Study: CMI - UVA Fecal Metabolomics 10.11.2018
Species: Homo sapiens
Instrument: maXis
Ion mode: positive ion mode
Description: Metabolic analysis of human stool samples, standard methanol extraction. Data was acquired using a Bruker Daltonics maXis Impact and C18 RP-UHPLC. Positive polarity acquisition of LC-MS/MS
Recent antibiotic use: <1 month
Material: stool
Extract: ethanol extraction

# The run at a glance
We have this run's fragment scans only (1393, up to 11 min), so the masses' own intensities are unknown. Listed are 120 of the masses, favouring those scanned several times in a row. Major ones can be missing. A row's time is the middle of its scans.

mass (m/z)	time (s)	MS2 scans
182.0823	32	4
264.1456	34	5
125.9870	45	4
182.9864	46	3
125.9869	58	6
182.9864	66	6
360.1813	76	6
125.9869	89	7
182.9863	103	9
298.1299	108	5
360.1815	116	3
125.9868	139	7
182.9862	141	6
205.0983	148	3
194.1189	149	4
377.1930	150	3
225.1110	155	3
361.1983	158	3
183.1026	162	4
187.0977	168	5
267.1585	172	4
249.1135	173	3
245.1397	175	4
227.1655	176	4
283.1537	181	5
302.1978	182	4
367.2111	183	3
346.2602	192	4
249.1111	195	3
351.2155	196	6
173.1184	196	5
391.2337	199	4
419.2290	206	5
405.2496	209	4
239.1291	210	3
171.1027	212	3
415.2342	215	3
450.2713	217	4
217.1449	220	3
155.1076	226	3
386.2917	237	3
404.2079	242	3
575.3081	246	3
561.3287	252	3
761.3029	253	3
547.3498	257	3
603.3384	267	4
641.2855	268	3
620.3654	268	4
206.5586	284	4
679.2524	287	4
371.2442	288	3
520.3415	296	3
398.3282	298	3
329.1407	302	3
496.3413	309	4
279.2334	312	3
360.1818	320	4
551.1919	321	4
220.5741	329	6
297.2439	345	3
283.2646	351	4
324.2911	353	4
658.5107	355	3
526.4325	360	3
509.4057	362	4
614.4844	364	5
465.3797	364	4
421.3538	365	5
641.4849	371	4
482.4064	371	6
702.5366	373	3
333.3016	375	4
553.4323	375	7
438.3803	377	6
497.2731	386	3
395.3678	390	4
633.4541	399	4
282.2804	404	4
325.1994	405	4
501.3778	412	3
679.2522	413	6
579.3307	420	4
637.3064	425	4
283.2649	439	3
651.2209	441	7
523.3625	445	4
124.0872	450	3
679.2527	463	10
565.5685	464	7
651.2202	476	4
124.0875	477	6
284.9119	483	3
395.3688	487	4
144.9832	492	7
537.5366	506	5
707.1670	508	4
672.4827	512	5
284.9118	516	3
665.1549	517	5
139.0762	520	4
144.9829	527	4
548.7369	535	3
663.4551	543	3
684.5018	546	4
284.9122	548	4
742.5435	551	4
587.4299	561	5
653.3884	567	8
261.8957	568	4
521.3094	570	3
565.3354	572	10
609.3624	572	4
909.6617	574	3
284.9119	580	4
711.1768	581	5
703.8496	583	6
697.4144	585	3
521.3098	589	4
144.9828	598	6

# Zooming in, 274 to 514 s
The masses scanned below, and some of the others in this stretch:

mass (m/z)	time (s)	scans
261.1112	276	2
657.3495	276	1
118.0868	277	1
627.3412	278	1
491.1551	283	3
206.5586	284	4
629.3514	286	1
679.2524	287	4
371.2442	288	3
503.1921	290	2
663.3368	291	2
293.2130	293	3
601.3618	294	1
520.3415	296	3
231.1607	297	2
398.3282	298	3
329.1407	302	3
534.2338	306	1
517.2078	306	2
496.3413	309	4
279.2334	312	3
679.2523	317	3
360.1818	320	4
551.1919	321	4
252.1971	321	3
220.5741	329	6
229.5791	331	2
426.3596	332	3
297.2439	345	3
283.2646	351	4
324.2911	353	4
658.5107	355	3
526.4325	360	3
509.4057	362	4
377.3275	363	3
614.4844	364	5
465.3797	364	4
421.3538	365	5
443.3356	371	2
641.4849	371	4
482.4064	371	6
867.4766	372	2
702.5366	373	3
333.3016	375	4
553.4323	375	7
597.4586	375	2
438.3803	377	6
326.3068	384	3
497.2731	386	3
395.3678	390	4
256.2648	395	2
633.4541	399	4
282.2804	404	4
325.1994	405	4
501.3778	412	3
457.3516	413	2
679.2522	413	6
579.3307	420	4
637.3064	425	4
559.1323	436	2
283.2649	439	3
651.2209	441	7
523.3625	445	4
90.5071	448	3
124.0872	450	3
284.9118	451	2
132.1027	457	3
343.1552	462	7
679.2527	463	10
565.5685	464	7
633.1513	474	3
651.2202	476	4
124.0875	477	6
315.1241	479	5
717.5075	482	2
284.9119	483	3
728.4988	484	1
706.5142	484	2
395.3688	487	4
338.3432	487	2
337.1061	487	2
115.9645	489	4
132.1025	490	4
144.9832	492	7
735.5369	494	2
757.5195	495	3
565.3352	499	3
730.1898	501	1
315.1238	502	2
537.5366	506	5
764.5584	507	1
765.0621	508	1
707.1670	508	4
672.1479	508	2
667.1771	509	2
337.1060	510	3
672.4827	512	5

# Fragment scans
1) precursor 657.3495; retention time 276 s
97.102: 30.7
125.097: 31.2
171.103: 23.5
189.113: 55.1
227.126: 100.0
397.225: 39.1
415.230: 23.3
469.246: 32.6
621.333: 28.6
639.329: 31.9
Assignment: Small ions: 171.103 C9H15O3+, 125.097 C8H13O+, 97.102 C7H13+.

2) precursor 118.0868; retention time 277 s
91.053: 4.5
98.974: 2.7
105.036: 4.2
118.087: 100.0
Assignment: Composition C5H12NO2+; not identified further.

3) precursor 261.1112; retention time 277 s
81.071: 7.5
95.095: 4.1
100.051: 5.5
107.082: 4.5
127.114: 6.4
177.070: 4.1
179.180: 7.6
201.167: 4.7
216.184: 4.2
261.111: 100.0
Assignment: Tentative composition C13H18NaO4+. This scan alone may not settle the call.

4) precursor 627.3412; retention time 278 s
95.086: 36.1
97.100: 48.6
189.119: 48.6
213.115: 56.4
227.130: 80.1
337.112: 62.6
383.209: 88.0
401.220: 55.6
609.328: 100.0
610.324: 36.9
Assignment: Precursor loses H2O to 609.328. Small ions: 95.086 C7H11+. Formula candidates: C33H47N4O8+, score 0.18.

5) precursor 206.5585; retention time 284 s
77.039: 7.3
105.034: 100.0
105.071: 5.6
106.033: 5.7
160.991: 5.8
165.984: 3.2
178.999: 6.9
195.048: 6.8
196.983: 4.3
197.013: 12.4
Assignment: Unknown.

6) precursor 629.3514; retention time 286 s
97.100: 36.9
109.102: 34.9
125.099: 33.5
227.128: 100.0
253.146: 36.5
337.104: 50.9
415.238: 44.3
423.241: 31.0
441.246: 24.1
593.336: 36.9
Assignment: Small ions: 109.102 C8H13+.

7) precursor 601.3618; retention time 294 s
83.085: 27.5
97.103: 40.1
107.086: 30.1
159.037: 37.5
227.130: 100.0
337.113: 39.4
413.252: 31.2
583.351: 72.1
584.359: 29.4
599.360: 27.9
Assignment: Precursor loses H2O to 583.351. Small ions: 107.086 C8H11+.

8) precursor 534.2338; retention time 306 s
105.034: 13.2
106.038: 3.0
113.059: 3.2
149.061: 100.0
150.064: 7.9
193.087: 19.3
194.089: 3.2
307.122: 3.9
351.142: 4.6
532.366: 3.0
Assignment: C27H36NO10+; most likely C27H32O10 as [M+NH4]+. No structure assigned. This scan alone may not settle the call.
Assigned peaks: 193.087: C11H13O3+; 149.061: C9H9O2+; 105.034: C7H5O+
Structure candidates for C27H32O10 [M+NH4]+, most likely first: O=C(CCCC(=O)OCCOCCOC(=O)c1ccccc1)OCCOCCOC(=O)c1ccccc1 (in silico): 14%; not listed: 86%

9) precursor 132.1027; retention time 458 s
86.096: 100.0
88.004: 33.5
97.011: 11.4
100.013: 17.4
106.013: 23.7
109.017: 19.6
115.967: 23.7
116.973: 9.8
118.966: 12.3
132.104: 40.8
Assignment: Composition C6H14NO2+; not identified further. This scan alone may not settle the call.

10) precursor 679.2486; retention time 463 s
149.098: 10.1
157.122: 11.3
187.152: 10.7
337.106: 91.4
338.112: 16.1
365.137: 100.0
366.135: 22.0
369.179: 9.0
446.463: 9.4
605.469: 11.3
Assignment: C35H35N8O5S+; most likely C35H34N8O5S as [M+H]+. No structure assigned.
Assigned peaks: 369.179: C17H21N8O2+; 187.152: C11H23S+; 157.122: C9H17O2+
Structure candidates for C35H34N8O5S [M+H]+, most likely first: [C-]#[N+]C(=Cc1cc2c(s1)-c1ccc(N(C)CCOC(=O)NCc3ccc(COc4nc(N)nc5nc[nH]c45)cc3)cc1C2(C)C)C(=O)OC: 31%; COC(=O)C(C#N)=Cc1cc2c(s1)-c1ccc(N(C)CCOC(=O)NCc3ccc(COc4nc(N)nc5nc[nH]c45)cc3)cc1C2(C)C: 15%; not listed: 54%

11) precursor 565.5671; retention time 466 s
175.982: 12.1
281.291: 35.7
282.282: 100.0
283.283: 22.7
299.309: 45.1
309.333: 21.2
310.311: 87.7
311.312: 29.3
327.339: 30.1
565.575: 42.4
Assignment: Tentative composition C36H73N2O2+. This scan alone may not settle the call. Much of the strong signal is not assigned to this ion.

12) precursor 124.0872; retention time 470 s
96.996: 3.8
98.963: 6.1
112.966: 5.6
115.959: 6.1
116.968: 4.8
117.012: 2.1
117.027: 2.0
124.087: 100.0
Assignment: Tentative composition C6H10N3+. This scan alone may not settle the call.

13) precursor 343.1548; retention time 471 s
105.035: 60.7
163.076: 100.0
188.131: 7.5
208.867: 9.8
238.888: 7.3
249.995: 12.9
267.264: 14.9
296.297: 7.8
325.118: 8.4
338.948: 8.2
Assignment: [M+H]+ of C20H22O5; probably Di(propylene glycol) dibenzoate, CC(COCC(C)OC(=O)c1ccccc1)OC(=O)c1ccccc1 or a near isomer.
Assigned peaks: 163.076: C10H11O2+; 105.035: C7H5O+
Structure candidates for C20H22O5 [M+H]+, most likely first: Di(propylene glycol) dibenzoate, CC(COCC(C)OC(=O)c1ccccc1)OC(=O)c1ccccc1: 42%; 2-(2-benzoyloxypropoxy)propyl benzoate, CC(COC(=O)c1ccccc1)OCC(C)OC(=O)c1ccccc1: 23%; 3-(3-benzoyloxypropoxy)propyl benzoate, O=C(OCCCOCCCOC(=O)c1ccccc1)c1ccccc1: 11%; 3-(2-benzoyloxypropoxy)propyl benzoate, CC(COCCCOC(=O)c1ccccc1)OC(=O)c1ccccc1: 3%; not listed: 21%

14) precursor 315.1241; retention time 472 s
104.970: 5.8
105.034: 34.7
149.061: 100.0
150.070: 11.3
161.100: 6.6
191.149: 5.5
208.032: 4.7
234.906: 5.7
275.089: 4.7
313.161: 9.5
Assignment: Tentatively Diethylene glycol dibenzoate, O=C(OCCOCCOC(=O)c1ccccc1)c1ccccc1 (C18H18O5, [M+H]+). Likely class: Benzene and substituted derivatives.
Assigned peaks: 149.061: C9H9O2+; 105.034: C7H5O+
Structure candidates for C18H18O5 [M+H]+, most likely first: Diethylene glycol dibenzoate, O=C(OCCOCCOC(=O)c1ccccc1)c1ccccc1: 60%; not listed: 40%

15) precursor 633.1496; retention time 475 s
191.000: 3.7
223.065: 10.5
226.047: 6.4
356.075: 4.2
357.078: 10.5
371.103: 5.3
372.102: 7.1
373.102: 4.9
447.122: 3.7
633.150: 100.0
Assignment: Tentative composition C33H31Cl2N4O3S+. This scan alone may not settle the call.
Assigned peaks: 633.150: precursor; 226.047: C11H13ClNS+

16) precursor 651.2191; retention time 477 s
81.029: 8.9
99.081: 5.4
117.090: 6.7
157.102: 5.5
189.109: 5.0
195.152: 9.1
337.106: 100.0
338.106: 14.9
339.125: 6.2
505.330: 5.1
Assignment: Tentative composition C36H36NaO10+. This scan alone may not settle the call.
Assigned peaks: 339.125: C20H19O5+; 337.106: C18H18NaO5+; 157.102: C12H13+; 99.081: C6H11O+

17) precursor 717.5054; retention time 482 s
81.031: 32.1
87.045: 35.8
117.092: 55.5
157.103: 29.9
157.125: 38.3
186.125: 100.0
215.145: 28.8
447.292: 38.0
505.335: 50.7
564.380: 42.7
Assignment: Small ions: 157.103 C12H13+, 117.092 C6H13O2+, 87.045 C4H7O2+.

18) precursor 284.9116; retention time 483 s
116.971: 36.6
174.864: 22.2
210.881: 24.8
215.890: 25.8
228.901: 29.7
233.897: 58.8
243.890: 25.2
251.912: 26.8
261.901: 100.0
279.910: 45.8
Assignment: Reads as inorganic or metal-containing ion.

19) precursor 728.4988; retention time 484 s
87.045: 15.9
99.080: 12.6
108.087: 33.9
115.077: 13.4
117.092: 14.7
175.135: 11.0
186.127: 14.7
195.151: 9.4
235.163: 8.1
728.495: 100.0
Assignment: Small ions: 87.045 C4H7O2+.

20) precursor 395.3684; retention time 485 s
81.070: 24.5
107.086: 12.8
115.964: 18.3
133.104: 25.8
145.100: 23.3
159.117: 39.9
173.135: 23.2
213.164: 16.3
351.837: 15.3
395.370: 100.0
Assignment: Composition C29H47+; not identified further. This scan alone may not settle the call.

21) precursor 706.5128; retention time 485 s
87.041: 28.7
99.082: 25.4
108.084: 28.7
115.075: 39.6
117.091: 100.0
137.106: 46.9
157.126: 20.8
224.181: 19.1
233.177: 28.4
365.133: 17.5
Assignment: Small ions: 99.082 C6H11O+.

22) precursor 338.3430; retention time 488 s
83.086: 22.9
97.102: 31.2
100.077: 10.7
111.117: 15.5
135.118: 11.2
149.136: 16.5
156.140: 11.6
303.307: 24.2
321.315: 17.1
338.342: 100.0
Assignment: C22H44NO+; most likely C22H43NO as [M+H]+. No structure assigned. Likely class: Fatty Acyls.
Assigned peaks: 338.342: precursor; 303.307: C22H39+ (H2O + NH3 lost); 156.140: C9H18NO+; 135.118: C10H15+; 111.117: C8H15+; 100.077: C5H10NO+; 97.102: C7H13+; 83.086: C6H11+

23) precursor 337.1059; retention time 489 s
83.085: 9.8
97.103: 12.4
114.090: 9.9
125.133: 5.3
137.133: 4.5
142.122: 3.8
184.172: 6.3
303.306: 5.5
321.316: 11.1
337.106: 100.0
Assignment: Tentative composition C18H18NaO5+. This scan alone may not settle the call.

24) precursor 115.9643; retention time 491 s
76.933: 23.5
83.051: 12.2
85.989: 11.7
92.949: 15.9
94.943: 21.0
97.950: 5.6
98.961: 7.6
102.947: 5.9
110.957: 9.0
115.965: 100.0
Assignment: Reads as inorganic or metal-containing ion.

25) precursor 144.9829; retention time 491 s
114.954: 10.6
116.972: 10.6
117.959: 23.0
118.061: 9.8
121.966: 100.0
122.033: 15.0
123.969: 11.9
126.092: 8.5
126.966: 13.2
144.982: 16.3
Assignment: Reads as inorganic or metal-containing ion.

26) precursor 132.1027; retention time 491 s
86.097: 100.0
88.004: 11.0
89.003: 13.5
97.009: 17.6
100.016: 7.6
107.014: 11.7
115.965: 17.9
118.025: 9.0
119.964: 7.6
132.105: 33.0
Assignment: C6H14NO2+; most likely C6H13NO2 as [M+H]+. No structure assigned. Likely class: Carboxylic acids and derivatives. This scan alone may not settle the call.
Assigned peaks: 86.097: C5H12N+ (CH2O2 lost)
Structure candidates for C6H13NO2 [M+H]+, most likely first: Leucine, CC(C)CC(N)C(=O)O: 12%; Isoleucine, CCC(C)C(N)C(=O)O: 6%; Norleucine, CCCCC(N)C(=O)O: 4%; not listed: 78%

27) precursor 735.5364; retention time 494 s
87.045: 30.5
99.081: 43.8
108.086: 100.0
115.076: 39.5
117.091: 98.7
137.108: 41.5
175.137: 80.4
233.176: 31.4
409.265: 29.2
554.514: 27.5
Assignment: Small ions: 137.108 C8H13N2+, 115.076 C6H11O2+, 87.045 C4H7O2+.

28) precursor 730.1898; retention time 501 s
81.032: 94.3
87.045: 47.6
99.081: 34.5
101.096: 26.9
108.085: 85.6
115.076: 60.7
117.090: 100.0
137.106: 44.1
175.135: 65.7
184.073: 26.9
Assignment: Tentative composition C30H36NO20+. This scan alone may not settle the call. Much of the strong signal is not assigned to this ion.

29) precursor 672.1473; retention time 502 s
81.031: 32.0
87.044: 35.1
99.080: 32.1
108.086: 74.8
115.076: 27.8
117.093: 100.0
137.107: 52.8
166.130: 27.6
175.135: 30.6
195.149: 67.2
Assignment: Small ions: 87.044 C4H7O2+.

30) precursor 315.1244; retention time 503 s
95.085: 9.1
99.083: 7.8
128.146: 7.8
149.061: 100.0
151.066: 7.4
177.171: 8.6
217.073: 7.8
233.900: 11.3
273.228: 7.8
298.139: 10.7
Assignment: Tentative composition C18H19O5+.
Assigned peaks: 149.061: C9H9O2+
Structure candidates for C18H18O5 [M+H]+, most likely first: Diethylene glycol dibenzoate, O=C(OCCOCCOC(=O)c1ccccc1)c1ccccc1: 11%; not listed: 89%

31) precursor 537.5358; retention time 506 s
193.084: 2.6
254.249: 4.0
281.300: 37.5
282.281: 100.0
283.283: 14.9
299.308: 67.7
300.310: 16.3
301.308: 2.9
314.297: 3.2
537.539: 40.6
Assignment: C34H69N2O2+; most likely C34H68N2O2 as [M+H]+. No structure assigned. This scan alone may not settle the call.
Assigned peaks: 537.539: precursor; 299.308: C18H39N2O+; 282.281: C18H36NO+; 254.249: C16H32NO+
Structure candidates for C34H68N2O2 [M+H]+, most likely first: N-[2-(hexadecanoylamino)ethyl]hexadecanamide, CCCCCCCCCCCCCCCC(=O)NCCNC(=O)CCCCCCCCCCCCCCC: 20%; 2-hexyl-N-[2-(2-hexyldecanoylamino)ethyl]decanamide, CCCCCCCCC(CCCCCC)C(=O)NCCNC(=O)C(CCCCCC)CCCCCCCC: 6%; not listed: 74%

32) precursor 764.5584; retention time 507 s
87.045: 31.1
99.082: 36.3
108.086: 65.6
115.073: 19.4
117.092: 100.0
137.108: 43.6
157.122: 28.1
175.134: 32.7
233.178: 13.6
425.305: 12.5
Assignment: Tentative composition C44H79NO7P+. This scan alone may not settle the call.
Assigned peaks: 233.178: C15H23NO+•; 175.134: C9H19O3+; 157.122: C9H17O2+; 117.092: C6H13O2+; 99.082: C6H11O+; 87.045: C4H7O2+

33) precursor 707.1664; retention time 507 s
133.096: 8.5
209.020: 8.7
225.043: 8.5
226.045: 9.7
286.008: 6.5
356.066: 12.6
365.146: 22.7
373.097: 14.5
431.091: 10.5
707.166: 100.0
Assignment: No annotation.

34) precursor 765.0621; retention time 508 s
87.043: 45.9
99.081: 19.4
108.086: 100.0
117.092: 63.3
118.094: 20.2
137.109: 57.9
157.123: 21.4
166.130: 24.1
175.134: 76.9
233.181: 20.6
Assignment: Small ions: 137.109 C8H13N2+, 117.092 C6H13O2+.

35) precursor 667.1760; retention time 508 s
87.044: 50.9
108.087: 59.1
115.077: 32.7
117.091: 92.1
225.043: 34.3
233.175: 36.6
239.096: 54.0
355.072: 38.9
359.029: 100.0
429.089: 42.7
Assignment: Reads as siloxane background ion. This scan alone may not settle the call.

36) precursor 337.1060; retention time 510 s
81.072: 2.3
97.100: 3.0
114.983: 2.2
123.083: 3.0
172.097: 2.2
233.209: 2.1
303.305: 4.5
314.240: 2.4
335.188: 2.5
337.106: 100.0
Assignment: Tentative composition C18H18NaO5+.

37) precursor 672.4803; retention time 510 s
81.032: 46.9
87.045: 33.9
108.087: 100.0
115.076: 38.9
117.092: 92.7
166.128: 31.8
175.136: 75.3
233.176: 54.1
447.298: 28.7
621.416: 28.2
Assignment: Small ions: 117.092 C6H13O2+, 87.045 C4H7O2+.

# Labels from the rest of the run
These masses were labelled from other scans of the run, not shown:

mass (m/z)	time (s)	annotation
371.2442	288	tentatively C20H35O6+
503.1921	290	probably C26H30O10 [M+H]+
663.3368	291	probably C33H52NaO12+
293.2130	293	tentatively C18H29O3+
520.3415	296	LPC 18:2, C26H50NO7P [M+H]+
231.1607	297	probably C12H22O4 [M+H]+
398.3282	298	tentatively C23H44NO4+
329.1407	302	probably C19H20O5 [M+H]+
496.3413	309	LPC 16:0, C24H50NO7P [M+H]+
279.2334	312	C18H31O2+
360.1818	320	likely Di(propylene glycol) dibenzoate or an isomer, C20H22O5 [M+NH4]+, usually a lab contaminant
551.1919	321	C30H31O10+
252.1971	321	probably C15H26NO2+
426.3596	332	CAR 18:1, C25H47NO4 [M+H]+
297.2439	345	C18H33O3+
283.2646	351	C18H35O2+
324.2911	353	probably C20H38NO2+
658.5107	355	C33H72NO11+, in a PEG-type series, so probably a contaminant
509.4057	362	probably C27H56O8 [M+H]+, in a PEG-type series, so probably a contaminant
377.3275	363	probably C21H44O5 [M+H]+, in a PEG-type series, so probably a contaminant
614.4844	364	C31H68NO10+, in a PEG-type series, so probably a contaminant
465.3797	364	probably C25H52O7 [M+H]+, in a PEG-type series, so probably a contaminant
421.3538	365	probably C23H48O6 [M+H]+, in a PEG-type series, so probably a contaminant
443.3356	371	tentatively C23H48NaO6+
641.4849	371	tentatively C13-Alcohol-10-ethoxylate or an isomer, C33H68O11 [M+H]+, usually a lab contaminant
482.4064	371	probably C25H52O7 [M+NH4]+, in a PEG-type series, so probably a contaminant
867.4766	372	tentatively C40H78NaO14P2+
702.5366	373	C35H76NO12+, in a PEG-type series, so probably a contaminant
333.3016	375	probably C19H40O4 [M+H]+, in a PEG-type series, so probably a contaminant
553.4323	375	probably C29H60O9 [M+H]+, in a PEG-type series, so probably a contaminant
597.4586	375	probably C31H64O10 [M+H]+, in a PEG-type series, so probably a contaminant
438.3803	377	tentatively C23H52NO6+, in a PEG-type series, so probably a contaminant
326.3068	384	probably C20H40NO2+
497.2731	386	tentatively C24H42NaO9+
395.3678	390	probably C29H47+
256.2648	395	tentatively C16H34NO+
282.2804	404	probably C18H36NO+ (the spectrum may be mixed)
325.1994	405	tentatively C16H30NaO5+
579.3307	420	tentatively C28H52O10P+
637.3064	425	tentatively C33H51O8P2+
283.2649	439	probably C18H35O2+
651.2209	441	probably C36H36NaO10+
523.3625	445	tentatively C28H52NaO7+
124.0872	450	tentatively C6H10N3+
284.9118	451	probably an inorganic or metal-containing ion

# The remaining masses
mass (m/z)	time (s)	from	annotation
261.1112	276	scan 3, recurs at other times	tentatively C13H18NaO4+ (perhaps background, or a peak's tail)
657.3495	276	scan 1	unassigned
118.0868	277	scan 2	probably C5H12NO2+
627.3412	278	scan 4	unassigned
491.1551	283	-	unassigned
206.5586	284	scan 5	unassigned
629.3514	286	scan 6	unassigned
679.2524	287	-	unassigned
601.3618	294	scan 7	unassigned
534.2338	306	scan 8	probably C27H32O10 [M+NH4]+
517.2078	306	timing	probably [M+H]+ of the molecule that gives 534.2338 (C27H32O10)
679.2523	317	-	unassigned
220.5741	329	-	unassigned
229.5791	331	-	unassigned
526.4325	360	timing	probably [M+NH4]+ of the molecule that gives 509.4057 (C27H56O8), in a PEG-type series, so probably a contaminant
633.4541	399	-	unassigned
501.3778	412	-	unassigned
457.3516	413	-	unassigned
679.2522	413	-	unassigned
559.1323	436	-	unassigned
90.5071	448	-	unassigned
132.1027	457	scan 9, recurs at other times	probably C6H14NO2+ (perhaps background, or a peak's tail)
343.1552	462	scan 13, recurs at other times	likely Di(propylene glycol) dibenzoate or an isomer, C20H22O5 [M+H]+, usually a lab contaminant (perhaps background, or a peak's tail)
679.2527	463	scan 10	probably C35H34N8O5S [M+H]+
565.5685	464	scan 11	tentatively C36H73N2O2+ (the spectrum may be mixed)
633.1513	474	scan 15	tentatively C33H31Cl2N4O3S+
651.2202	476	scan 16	tentatively C36H36NaO10+
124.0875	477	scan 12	tentatively C6H10N3+
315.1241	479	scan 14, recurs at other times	tentatively Diethylene glycol dibenzoate, C18H18O5 [M+H]+, usually a lab contaminant (perhaps background, or a peak's tail)
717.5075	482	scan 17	unassigned
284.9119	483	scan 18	probably an inorganic or metal-containing ion
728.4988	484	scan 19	unassigned
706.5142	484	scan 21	unassigned
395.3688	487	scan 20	probably C29H47+
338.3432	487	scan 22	probably C22H43NO [M+H]+
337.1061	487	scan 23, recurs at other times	tentatively C18H18NaO5+ (perhaps background, or a peak's tail)
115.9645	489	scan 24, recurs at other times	probably an inorganic or metal-containing ion (perhaps background, or a peak's tail)
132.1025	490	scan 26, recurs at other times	probably C6H13NO2 [M+H]+ (perhaps background, or a peak's tail)
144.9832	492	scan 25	probably an inorganic or metal-containing ion
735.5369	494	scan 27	unassigned
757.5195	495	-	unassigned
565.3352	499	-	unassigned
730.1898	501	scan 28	tentatively C30H36NO20+ (the spectrum may be mixed)
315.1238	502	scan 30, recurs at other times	tentatively C18H19O5+ (perhaps background, or a peak's tail)
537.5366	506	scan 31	probably C34H68N2O2 [M+H]+
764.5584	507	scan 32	tentatively C44H79NO7P+
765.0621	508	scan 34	unassigned
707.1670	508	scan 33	unassigned
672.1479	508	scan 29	unassigned
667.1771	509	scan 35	probably a siloxane background ion
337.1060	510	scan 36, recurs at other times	tentatively C18H18NaO5+ (perhaps background, or a peak's tail)
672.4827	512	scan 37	unassigned

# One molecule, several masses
- At 306 s, 2 masses probably come from one molecule, C27H32O10: 534.2338 [M+NH4]+ and 517.2078 [M+H]+.
- At 362 s, 2 masses probably come from one molecule, C27H56O8, in a PEG-type series, so probably a contaminant: 509.4057 [M+H]+ and 526.4325 [M+NH4]+.